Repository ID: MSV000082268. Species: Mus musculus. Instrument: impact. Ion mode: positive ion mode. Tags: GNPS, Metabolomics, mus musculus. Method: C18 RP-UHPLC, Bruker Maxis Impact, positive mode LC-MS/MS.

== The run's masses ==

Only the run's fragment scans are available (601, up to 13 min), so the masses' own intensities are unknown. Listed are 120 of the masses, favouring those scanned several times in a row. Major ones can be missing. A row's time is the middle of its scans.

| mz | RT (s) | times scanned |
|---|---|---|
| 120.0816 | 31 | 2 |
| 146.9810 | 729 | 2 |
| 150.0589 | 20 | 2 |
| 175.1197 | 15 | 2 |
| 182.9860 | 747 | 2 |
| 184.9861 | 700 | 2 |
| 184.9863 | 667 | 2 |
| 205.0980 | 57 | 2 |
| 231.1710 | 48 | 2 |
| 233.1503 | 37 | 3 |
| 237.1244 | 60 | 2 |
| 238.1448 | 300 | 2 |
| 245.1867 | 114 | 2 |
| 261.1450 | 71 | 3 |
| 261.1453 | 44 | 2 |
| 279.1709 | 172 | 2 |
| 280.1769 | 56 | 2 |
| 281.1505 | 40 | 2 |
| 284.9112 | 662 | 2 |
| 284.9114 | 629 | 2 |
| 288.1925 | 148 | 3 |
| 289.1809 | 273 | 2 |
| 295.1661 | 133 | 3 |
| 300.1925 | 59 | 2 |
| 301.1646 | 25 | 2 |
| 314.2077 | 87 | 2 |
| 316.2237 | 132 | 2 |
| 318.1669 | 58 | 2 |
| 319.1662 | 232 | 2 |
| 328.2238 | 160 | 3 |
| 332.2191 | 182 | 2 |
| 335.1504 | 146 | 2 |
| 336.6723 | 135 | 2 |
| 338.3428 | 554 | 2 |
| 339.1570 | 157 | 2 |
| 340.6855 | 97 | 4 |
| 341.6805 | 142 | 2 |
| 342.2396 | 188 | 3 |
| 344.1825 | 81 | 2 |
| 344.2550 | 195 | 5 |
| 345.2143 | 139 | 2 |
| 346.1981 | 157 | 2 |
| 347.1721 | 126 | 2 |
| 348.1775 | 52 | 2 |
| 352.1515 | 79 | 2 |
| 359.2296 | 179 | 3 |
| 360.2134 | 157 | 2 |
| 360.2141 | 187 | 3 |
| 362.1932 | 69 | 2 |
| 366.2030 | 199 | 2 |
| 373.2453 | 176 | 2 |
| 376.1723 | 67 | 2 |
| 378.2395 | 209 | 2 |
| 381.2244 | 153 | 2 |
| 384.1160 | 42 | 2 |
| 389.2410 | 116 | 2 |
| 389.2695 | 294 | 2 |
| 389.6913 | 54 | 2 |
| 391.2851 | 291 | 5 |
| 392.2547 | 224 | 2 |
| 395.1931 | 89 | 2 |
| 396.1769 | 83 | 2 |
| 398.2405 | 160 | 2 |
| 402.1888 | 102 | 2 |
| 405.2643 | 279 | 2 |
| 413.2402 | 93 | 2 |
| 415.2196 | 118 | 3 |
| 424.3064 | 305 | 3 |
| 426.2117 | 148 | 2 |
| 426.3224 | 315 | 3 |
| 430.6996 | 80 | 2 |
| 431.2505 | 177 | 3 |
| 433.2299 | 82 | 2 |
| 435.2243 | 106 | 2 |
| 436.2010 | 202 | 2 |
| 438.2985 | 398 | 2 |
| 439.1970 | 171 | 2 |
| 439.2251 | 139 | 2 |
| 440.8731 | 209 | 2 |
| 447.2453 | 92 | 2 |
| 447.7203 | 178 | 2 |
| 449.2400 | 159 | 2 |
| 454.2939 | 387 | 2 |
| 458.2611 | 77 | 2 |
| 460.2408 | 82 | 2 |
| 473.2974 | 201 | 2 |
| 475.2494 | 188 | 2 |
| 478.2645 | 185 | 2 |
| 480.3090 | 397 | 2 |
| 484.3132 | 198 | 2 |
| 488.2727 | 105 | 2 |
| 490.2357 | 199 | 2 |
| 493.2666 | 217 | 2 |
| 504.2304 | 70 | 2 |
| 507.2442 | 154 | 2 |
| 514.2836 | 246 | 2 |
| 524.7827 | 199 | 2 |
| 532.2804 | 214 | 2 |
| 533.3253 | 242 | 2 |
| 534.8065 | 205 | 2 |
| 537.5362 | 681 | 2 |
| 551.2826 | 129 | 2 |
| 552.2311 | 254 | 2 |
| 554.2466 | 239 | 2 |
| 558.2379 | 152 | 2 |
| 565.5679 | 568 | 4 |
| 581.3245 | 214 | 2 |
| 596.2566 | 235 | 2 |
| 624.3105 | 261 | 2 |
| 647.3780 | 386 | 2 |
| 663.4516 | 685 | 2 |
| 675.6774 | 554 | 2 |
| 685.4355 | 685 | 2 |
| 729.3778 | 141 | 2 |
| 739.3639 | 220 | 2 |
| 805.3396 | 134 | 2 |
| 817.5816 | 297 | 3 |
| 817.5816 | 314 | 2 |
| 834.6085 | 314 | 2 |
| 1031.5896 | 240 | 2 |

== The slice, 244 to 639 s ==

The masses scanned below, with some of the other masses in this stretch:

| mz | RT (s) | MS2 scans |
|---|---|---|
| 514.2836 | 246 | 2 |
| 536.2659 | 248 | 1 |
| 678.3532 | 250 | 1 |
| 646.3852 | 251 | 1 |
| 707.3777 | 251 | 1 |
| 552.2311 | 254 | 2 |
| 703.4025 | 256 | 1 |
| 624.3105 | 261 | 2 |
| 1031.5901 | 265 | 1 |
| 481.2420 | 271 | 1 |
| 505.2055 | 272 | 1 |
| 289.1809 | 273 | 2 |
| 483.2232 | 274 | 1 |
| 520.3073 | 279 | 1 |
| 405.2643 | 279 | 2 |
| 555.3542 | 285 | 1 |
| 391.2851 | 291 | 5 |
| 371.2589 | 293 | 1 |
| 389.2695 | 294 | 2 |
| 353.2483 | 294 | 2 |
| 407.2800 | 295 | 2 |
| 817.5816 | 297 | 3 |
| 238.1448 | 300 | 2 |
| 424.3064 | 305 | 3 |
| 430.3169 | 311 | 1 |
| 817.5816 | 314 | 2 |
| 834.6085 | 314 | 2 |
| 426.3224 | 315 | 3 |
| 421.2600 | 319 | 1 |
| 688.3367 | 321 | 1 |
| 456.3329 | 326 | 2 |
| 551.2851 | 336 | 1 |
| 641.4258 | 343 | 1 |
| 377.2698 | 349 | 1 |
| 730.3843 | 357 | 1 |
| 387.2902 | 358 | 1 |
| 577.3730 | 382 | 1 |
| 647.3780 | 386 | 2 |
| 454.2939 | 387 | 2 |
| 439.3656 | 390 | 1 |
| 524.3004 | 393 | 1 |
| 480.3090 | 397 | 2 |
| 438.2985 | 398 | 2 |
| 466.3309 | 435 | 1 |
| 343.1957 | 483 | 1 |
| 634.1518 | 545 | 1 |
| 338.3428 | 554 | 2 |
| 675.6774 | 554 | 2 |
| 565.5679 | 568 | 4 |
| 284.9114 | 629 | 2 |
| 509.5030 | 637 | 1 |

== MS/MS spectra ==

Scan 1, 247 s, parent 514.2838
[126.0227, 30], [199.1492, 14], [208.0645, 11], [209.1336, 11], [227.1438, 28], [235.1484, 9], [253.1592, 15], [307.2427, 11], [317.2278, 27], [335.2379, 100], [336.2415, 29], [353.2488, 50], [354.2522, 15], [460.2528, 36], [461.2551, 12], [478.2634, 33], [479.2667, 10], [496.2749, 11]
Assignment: [M+H]+ of C26H43NO7S, probably 7-oxo-taurodeoxycholate, CC(CCC(=O)NCCS(=O)(=O)O)C1CCC2C3C(=O)CC4CC(O)CCC4(C)C3CC(O)C12C. Class: Steroids and steroid derivatives.
Peak formulas, by exact mass:
126.0227: C2H8NO3S+
199.1492: C15H19+
208.0645: C7H14NO4S+ from *C(C)CCC(=O)NCCS(=O)(=O)O
209.1336: C16H17+
227.1438: C16H19O+
235.1484: C18H19+
253.1592: C18H21O+
307.2427: C23H31+
317.2278: C24H29+
335.2379: C24H31O+
353.2488: C24H33O2+
460.2528: C26H38NO4S+ loss of 3 H2O
478.2634: C26H40NO5S+ loss of 2 H2O
496.2749: C26H42NO6S+ loss of H2O
Possible structures for C26H43NO7S [M+H]+ (probability):
7-oxo-taurodeoxycholate, CC(CCC(=O)NCCS(=O)(=O)O)C1CCC2C3C(=O)CC4CC(O)CCC4(C)C3CC(O)C12C, p=0.70
something else, p=0.30

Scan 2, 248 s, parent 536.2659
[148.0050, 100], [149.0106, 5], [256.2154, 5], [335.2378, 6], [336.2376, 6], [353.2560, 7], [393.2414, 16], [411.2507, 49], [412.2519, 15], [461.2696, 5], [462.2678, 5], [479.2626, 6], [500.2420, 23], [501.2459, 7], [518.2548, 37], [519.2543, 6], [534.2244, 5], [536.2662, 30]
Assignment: Appears at about the same time as scan 1, and together they fit one molecule, C26H43NO7S, as [M+H]+ there and [M+Na]+ here. The ion is then C26H43NNaO7S+.
Peak formulas, by exact mass:
148.0050: C2H7NNaO3S+
336.2376: C20H34NOS+
353.2560: C17H37O7+
411.2507: C24H36NaO4+
461.2696: C25H42NaO4S+ loss of CHNO3
462.2678: C24H41NNaO4S+ loss of C2H2O3
518.2548: C26H41NNaO6S+ loss of H2O
536.2662: precursor

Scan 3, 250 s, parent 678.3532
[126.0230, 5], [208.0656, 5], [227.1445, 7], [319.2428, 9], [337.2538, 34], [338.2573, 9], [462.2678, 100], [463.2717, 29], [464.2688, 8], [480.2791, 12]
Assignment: C32H56NO12S+; most likely C32H55NO12S as [M+H]+. No structure assigned. Class: Steroids and steroid derivatives.
Peak formulas, by exact mass:
126.0230: C2H8NO3S+
208.0656: C7H14NO4S+
227.1445: C16H19O+
319.2428: C24H31+
337.2538: C24H33O+
Possible structures for C32H55NO12S [M+H]+ (probability):
CC(CCC(=O)NCCS(=O)(=O)O)C1CCC2C3C(O)CC4CC(OC5OC(CO)C(O)C(O)C5O)CCC4(C)C3CC(O)C12C, p=0.43
something else, p=0.57

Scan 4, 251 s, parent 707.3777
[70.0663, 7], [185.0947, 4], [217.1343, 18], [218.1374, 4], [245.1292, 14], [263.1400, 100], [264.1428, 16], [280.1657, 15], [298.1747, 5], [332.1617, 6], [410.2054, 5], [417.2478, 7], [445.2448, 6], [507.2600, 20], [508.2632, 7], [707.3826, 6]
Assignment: C37H51N6O8+; most likely C37H50N6O8 as [M+H]+. No structure assigned.
Peak formulas, by exact mass:
70.0663: C4H8N+
217.1343: C13H17N2O+
245.1292: C14H17N2O2+
263.1400: C14H19N2O3+
332.1617: C17H22N3O4+
410.2054: C18H28N5O6+
417.2478: C17H33N6O6+
707.3826: precursor
Possible structures for C37H50N6O8 [M+H]+ (probability):
CCC(C)C(N)C(=O)NC(CO)C(=O)N1CCCC1C(=O)NC(Cc1ccccc1)C(=O)N1CCCC1C(=O)NC(Cc1ccccc1)C(=O)O (in silico), p=0.17
CC(C)CC(N)C(=O)NC(CO)C(=O)N1CCCC1C(=O)NC(Cc1ccccc1)C(=O)N1CCCC1C(=O)NC(Cc1ccccc1)C(=O)O (in silico), p=0.05
something else, p=0.78

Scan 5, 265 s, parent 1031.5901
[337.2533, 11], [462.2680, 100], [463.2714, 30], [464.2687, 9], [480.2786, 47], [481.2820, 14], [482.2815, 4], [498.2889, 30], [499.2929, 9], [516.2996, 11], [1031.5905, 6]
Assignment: The ion is C52H91N2O14S2+. Class: Steroids and steroid derivatives.

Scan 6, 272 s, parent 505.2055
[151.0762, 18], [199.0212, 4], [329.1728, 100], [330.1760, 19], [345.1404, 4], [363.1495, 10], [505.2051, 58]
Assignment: C24H34NaO10+; most likely C24H34O10 as [M+Na]+. No structure assigned.
Peak formulas, by exact mass:
151.0762: C9H11O2+
199.0212: C6H8NaO6+
329.1728: C18H26NaO4+
505.2051: precursor

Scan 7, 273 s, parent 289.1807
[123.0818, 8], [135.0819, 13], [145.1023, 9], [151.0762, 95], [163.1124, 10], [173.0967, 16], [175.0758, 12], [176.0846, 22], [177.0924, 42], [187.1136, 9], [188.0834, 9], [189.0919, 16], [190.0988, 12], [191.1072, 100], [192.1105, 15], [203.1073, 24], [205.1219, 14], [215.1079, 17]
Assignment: The ion is C18H25O3+.
Peak formulas, by exact mass:
123.0818: C8H11O+
135.0819: C9H11O+
145.1023: C11H13+
151.0762: C9H11O2+
163.1124: C11H15O+
173.0967: C12H13O+
175.0758: C11H11O2+
176.0846: C11H12O2+•
177.0924: C11H13O2+
187.1136: C13H15O+
189.0919: C12H13O2+
190.0988: C12H14O2+•
191.1072: C12H15O2+ loss of C6H10O
203.1073: C13H15O2+ loss of C5H10O
215.1079: C14H15O2+ loss of C4H10O

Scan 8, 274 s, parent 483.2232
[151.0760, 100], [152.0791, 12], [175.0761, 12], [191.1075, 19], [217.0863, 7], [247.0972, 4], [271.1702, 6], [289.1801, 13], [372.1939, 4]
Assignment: Elutes with scan 6, and the two masses fit one molecule, C24H34O10, as [M+Na]+ there and [M+H]+ here. So this ion is probably C24H35O10+.
Peak formulas, by exact mass:
151.0760: C9H11O2+
175.0761: C11H11O2+
191.1075: C12H15O2+
217.0863: C13H13O3+
247.0972: C14H15O4+
271.1702: C18H23O2+
289.1801: C18H25O3+

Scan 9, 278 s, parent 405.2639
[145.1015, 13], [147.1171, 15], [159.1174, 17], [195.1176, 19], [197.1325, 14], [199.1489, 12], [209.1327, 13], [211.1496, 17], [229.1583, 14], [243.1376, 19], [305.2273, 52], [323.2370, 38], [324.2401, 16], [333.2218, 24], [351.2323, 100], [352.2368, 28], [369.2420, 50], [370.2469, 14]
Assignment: 3a-7,12-diketo-cholanic-acid, C24H36O5, [M+H]+, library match (level 2). SMILES CC(CCC(=O)O)C1CCC2C3C(=O)CC4CC(O)CCC4(C)C3CC(=O)C12C. Belongs to Lipids and lipid-like molecules > Steroids and steroid derivatives.
Peak formulas, by exact mass:
145.1015: C11H13+
147.1171: C11H15+
159.1174: C12H15+
195.1176: C15H15+
197.1325: C15H17+
199.1489: C15H19+
209.1327: C16H17+
211.1496: C16H19+
305.2273: C23H29+
323.2370: C23H31O+
333.2218: C24H29O+
351.2323: C24H31O2+ loss of 3 H2O

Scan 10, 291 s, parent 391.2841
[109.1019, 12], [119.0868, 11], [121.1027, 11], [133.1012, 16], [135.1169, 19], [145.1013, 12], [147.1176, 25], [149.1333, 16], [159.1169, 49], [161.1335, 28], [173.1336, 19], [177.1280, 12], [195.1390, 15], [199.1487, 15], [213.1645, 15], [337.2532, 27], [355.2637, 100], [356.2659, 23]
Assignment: C24H39O4+; most likely C24H38O4 as [M+H]+. No structure assigned. Class: Steroids and steroid derivatives.
Peak formulas, by exact mass:
109.1019: C8H13+
119.0868: C9H11+
121.1027: C9H13+
133.1012: C10H13+
135.1169: C10H15+
145.1013: C11H13+
147.1176: C11H15+
149.1333: C11H17+
159.1169: C12H15+
161.1335: C12H17+
173.1336: C13H17+
177.1280: C12H17O+
195.1390: C12H19O2+
199.1487: C15H19+
213.1645: C16H21+
337.2532: C24H33O+ loss of 3 H2O
355.2637: C24H35O2+ loss of 2 H2O
Possible structures (probability):
CC(CCC(=O)O)C1CCC2C3CC(=O)C4CC(O)CCC4(C)C3CCC12C as [M+H]+, p=0.16
3beta,7beta-Dihydroxychol-5-en-24-oic Acid, CC(CCC(=O)O)C1CCC2C3C(O)C=C4CC(O)CCC4(C)C3CCC12C as [M+H]+, p=0.06
Muricholic acid, CC(CCC(=O)O)C1CCC2C3C(O)C(O)C4CC(O)CCC4(C)C3CCC12C as [M+H-H2O]+, p=0.04
12alpha-hydroxy-3-oxo-5beta-cholan-24-oate, CC(CCC(=O)O)C1CCC2C3CCC4CC(=O)CCC4(C)C3CC(O)C12C as [M+H]+, p=0.04
something else, p=0.70

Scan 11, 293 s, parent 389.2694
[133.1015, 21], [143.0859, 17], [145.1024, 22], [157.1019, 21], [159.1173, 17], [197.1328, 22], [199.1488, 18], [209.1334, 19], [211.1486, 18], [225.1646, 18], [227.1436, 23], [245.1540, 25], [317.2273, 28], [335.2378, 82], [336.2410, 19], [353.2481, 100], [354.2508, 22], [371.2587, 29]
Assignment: [M+H-H2O]+ of C24H38O5, probably 7-Ketodeoxycholic acid, CC(CCC(=O)O)C1CCC2C3C(=O)CC4CC(O)CCC4(C)C3CC(O)C12C. Class: Steroids and steroid derivatives.
Peak formulas, by exact mass:
133.1015: C10H13+
143.0859: C11H11+
145.1024: C11H13+
157.1019: C12H13+
159.1173: C12H15+
197.1328: C15H17+
199.1488: C15H19+
209.1334: C16H17+
211.1486: C16H19+
225.1646: C17H21+
227.1436: C16H19O+
245.1540: C16H21O2+
317.2273: C24H29+
335.2378: C24H31O+ loss of 3 H2O
353.2481: C24H33O2+ loss of 2 H2O
371.2587: C24H35O3+ loss of H2O
Possible structures (probability):
7-Ketodeoxycholic acid, CC(CCC(=O)O)C1CCC2C3C(=O)CC4CC(O)CCC4(C)C3CC(O)C12C as [M+H-H2O]+, p=0.74
9(11),(5beta)-Cholenic acid-3alpha-ol-12-one, CC(CCC(=O)O)C1CCC2C3CCC4CC(O)CCC4(C)C3=CC(=O)C12C as [M+H]+, p=0.04
something else, p=0.22

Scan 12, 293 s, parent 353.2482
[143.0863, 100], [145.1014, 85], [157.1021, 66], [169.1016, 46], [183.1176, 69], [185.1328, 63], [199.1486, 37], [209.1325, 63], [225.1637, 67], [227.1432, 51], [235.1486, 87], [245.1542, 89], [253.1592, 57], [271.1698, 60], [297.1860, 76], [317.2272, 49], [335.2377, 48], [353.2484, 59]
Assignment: The ion is C24H33O2+. Class: Steroids and steroid derivatives. Possibly formed in the source.
Peak formulas, by exact mass:
143.0863: C11H11+
145.1014: C11H13+
157.1021: C12H13+
169.1016: C13H13+
183.1176: C14H15+
185.1328: C14H17+
199.1486: C15H19+
209.1325: C16H17+
225.1637: C17H21+
227.1432: C16H19O+
235.1486: C18H19+
245.1542: C16H21O2+
253.1592: C18H21O+
271.1698: C18H23O2+ loss of C6H10
297.1860: C20H25O2+ loss of C4H8
317.2272: C24H29+ loss of 2 H2O
335.2377: C24H31O+ loss of H2O
353.2484: precursor

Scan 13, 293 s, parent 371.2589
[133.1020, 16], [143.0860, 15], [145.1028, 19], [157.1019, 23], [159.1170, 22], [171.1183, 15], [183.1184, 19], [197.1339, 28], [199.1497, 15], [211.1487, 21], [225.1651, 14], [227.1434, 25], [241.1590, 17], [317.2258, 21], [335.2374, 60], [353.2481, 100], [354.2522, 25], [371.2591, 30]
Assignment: Appears at about the same time as scan 11, and the two masses fit one molecule, C24H38O5, as [M+H-H2O]+ there and [M+H-2H2O]+ here. That would make the ion C24H35O3+.
Peak formulas, by exact mass:
133.1020: C10H13+
143.0860: C11H11+
145.1028: C11H13+
157.1019: C12H13+
159.1170: C12H15+
171.1183: C13H15+
183.1184: C14H15+
197.1339: C15H17+
199.1497: C15H19+
211.1487: C16H19+
225.1651: C17H21+
227.1434: C16H19O+
241.1590: C17H21O+
335.2374: C24H31O+ loss of 2 H2O
353.2481: C24H33O2+ loss of H2O
371.2591: precursor

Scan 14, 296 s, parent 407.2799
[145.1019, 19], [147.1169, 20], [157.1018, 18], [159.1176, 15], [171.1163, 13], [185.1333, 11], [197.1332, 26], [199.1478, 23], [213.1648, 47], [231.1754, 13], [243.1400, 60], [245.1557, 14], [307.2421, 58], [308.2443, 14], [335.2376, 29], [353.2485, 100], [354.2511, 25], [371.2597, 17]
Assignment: Elutes with scan 11, and together they fit one molecule, C24H38O5, as [M+H-H2O]+ there and [M+H]+ here. From this scan alone: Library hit: 3-alpha-7-beta-12-keto; C24H38O5; [M+H]+; CC(CCC(=O)O)C1CCC2C3C(O)CC4CC(O)CCC4(C)C3CC(=O)C12C. Compound class: Lipids and lipid-like molecules > Steroids and steroid derivatives.
Peak formulas, by exact mass:
145.1019: C11H13+
147.1169: C11H15+
157.1018: C12H13+
159.1176: C12H15+
185.1333: C14H17+
197.1332: C15H17+
213.1648: C16H21+
231.1754: C16H23O+
245.1557: C16H21O2+
307.2421: C23H31+
335.2376: C24H31O+
353.2485: C24H33O2+ loss of 3 H2O
371.2597: C24H35O3+ loss of 2 H2O

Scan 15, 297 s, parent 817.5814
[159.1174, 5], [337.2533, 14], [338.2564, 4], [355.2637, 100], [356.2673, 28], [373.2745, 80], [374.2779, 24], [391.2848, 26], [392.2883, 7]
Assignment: Tentative composition C48H81O10+.
Peak formulas, by exact mass:
159.1174: C12H15+
337.2533: C24H33O+
355.2637: C24H35O2+
373.2745: C24H37O3+
391.2848: C24H39O4+

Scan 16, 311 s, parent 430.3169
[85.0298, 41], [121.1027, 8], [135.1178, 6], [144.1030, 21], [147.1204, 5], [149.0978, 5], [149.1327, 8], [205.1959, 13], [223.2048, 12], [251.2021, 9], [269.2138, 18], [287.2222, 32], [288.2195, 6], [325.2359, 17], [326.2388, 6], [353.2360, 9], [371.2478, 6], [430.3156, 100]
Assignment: Fragments are those of a acylcarnitine. Mass fits CAR 16:1;O2, C23H43NO6, as [M+H]+. Only the carbons, unsaturation and extra oxygens of the chain are known.
Peak formulas, by exact mass:
85.0298: C4H5O2+
121.1027: C9H13+
135.1178: C10H15+
144.1030: C7H14NO2+
149.0978: C10H13O+
149.1327: C11H17+
205.1959: C15H25+
251.2021: C16H27O2+
269.2138: C16H29O3+
287.2222: C16H31O4+
288.2195: C15H30NO4+
430.3156: precursor

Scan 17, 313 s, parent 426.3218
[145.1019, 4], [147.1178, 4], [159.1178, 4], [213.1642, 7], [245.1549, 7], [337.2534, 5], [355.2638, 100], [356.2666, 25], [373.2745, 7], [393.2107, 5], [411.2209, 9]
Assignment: Tentative: cholic acid (C24H40O5, [M+NH4]+), CC(CCC(=O)O)C1CCC2C3C(O)CC4CC(O)CCC4(C)C3CC(O)C12C, or a close isomer. Compound class: Steroids and steroid derivatives.
Peak formulas, by exact mass:
145.1019: C11H13+
147.1178: C11H15+
159.1178: C12H15+
213.1642: C16H21+
337.2534: C24H33O+
355.2638: C24H35O2+
373.2745: C24H37O3+ loss of 2 H2O + NH3

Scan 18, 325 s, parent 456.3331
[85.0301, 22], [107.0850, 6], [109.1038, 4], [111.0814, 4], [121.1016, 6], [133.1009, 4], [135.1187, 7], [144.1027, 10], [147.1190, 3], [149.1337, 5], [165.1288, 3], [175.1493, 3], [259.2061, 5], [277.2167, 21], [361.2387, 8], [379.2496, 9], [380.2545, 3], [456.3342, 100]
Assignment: CAR 18:2;O2, C25H45NO6, [M+H]+; acylcarnitine by its class-specific fragments.
Peak formulas, by exact mass:
111.0814: C7H11O+
121.1016: C9H13+
133.1009: C10H13+
144.1027: C7H14NO2+
149.1337: C11H17+
165.1288: C11H17O+
175.1493: C13H19+
277.2167: C18H29O2+
361.2387: C22H33O4+
379.2496: C22H35O5+
456.3342: precursor

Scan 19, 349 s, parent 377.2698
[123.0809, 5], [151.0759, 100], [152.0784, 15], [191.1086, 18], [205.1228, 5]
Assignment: C23H37O4+; most likely C23H36O4 as [M+H]+. No structure assigned. Class: Benzopyrans.
Peak formulas, by exact mass:
123.0809: C8H11O+
151.0759: C9H11O2+
191.1086: C12H15O2+
205.1228: C13H17O2+
Possible structures for C23H36O4 [M+H]+ (probability):
9'-Carboxy-gamma-chromanol, Cc1c(O)cc2c(c1C)OC(C)(CCCC(C)CCCC(C)C(=O)O)CC2, p=0.54
something else, p=0.46

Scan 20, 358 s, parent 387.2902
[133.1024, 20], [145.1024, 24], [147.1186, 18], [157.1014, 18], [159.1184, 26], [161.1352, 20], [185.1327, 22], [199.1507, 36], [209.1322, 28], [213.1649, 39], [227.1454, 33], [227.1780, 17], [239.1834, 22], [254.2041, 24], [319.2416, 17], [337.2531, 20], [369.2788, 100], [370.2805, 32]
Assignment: Best structure, with high confidence: Cholic Acid, Methyl Ester, COC(=O)CCC(C)C1CCC2C3C(O)CC4CC(O)CCC4(C)C3CC(O)C12C (C25H42O5, [M+H-2H2O]+). Class: Steroids and steroid derivatives.
Peak formulas, by exact mass:
133.1024: C10H13+
145.1024: C11H13+
157.1014: C12H13+
159.1184: C12H15+
185.1327: C14H17+
213.1649: C16H21+
227.1454: C16H19O+
254.2041: C19H26+•
337.2531: C24H33O+
369.2788: C25H37O2+ loss of H2O
Possible structures for C25H42O5 [M+H-2H2O]+ (probability):
Cholic Acid, Methyl Ester, COC(=O)CCC(C)C1CCC2C3C(O)CC4CC(O)CCC4(C)C3CC(O)C12C, p=0.91
something else, p=0.09

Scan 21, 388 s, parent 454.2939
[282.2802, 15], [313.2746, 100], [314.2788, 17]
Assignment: [M+H]+ of LPE 16:0, C21H44NO7P (rule-based lipid annotation).
Peak formulas, by exact mass:
282.2802: C18H36NO+
313.2746: C19H37O3+

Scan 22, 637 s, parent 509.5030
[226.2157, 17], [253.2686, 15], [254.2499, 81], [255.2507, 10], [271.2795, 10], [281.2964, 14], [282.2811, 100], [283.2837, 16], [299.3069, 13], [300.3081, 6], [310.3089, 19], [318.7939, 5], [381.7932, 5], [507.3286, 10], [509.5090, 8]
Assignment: Candidate ion formulas, none certain: C32H65N2O2+, score 0.14.

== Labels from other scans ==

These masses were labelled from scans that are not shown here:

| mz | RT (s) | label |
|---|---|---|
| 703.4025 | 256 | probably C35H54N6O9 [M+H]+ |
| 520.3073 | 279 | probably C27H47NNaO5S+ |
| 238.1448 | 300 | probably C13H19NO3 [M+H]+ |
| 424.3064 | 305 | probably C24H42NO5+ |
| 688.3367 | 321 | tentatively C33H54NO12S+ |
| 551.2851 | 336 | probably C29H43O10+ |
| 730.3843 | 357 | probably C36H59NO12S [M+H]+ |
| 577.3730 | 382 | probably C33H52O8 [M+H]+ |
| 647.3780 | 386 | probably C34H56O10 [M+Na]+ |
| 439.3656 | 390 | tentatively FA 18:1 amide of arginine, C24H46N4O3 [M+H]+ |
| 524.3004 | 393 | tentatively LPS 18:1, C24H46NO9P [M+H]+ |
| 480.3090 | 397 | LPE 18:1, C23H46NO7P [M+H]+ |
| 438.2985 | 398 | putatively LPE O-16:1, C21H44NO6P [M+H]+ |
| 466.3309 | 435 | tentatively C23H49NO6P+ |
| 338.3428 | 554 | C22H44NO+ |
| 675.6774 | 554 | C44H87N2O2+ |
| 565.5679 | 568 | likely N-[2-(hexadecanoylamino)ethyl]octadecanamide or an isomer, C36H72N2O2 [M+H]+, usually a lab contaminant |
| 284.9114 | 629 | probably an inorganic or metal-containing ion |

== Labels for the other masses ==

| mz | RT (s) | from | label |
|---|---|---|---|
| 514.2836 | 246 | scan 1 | likely 7-oxo-taurodeoxycholate, C26H43NO7S [M+H]+ |
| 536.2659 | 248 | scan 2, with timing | probably [M+Na]+ of the molecule that gives 514.2836 (likely 7-oxo-taurodeoxycholate) |
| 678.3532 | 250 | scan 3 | probably C32H55NO12S [M+H]+ |
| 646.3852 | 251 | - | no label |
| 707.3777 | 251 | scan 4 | probably C37H50N6O8 [M+H]+ |
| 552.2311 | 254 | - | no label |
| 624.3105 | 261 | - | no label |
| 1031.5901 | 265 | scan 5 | C52H91N2O14S2+ |
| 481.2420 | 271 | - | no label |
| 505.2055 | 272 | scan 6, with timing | probably [M+Na]+ of the molecule that gives 483.2232 (C24H34O10) |
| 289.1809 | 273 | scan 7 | C18H25O3+ |
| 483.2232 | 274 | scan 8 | probably C24H34O10 [M+H]+ |
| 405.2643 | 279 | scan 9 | putatively 3a-7,12-diketo-cholanic-acid, C24H36O5 [M+H]+ |
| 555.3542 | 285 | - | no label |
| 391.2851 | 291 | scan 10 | probably C24H38O4 [M+H]+ |
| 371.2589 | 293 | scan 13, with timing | probably [M+H-2H2O]+ of the molecule that gives 407.2800 (putatively 3-alpha-7-beta-12-keto) |
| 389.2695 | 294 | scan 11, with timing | likely 7-Ketodeoxycholic acid, C24H38O5 [M+H-H2O]+, though it may just be [M+H-H2O]+ of the molecule that gives 407.2800 (putatively 3-alpha-7-beta-12-keto) |
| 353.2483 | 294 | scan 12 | C24H33O2+ |
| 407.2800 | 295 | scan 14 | putatively 3-alpha-7-beta-12-keto, C24H38O5 [M+H]+ |
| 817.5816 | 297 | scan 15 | tentatively C48H81O10+ |
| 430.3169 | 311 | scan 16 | CAR 16:1;O2, C23H43NO6 [M+H]+ |
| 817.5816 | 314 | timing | probably [2M+H]+ of the molecule that gives 426.3224 (tentatively cholic acid or an isomer) |
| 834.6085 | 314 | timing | probably [2M+NH4]+ of the molecule that gives 426.3224 (tentatively cholic acid or an isomer) |
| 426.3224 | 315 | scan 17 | tentatively cholic acid or an isomer, C24H40O5 [M+NH4]+ |
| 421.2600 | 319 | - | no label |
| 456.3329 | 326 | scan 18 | CAR 18:2;O2, C25H45NO6 [M+H]+ |
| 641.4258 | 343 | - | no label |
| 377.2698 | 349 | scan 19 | probably C23H36O4 [M+H]+ |
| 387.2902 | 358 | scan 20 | Cholic Acid, Methyl Ester, C25H42O5 [M+H-2H2O]+ |
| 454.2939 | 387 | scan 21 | LPE 16:0, C21H44NO7P [M+H]+ |
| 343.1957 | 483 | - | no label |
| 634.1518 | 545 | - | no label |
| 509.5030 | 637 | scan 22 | no label |

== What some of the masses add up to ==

- At 246 s, 2 masses probably come from one molecule, likely 7-oxo-taurodeoxycholate (C26H43NO7S): 514.2836 [M+H]+ and 536.2659 [M+Na]+.
- At 274 s, 2 masses probably come from one molecule, C24H34O10: 483.2232 [M+H]+ and 505.2055 [M+Na]+.
- At 295 s, 2 masses probably come from one molecule, putatively 3-alpha-7-beta-12-keto (C24H38O5): 407.2800 [M+H]+ and 371.2589 [M+H-2H2O]+.
- At 315 s, 3 masses probably come from one molecule, tentatively cholic acid or an isomer (C24H40O5): 426.3224 [M+NH4]+, 817.5816 [2M+H]+ and 834.6085 [2M+NH4]+.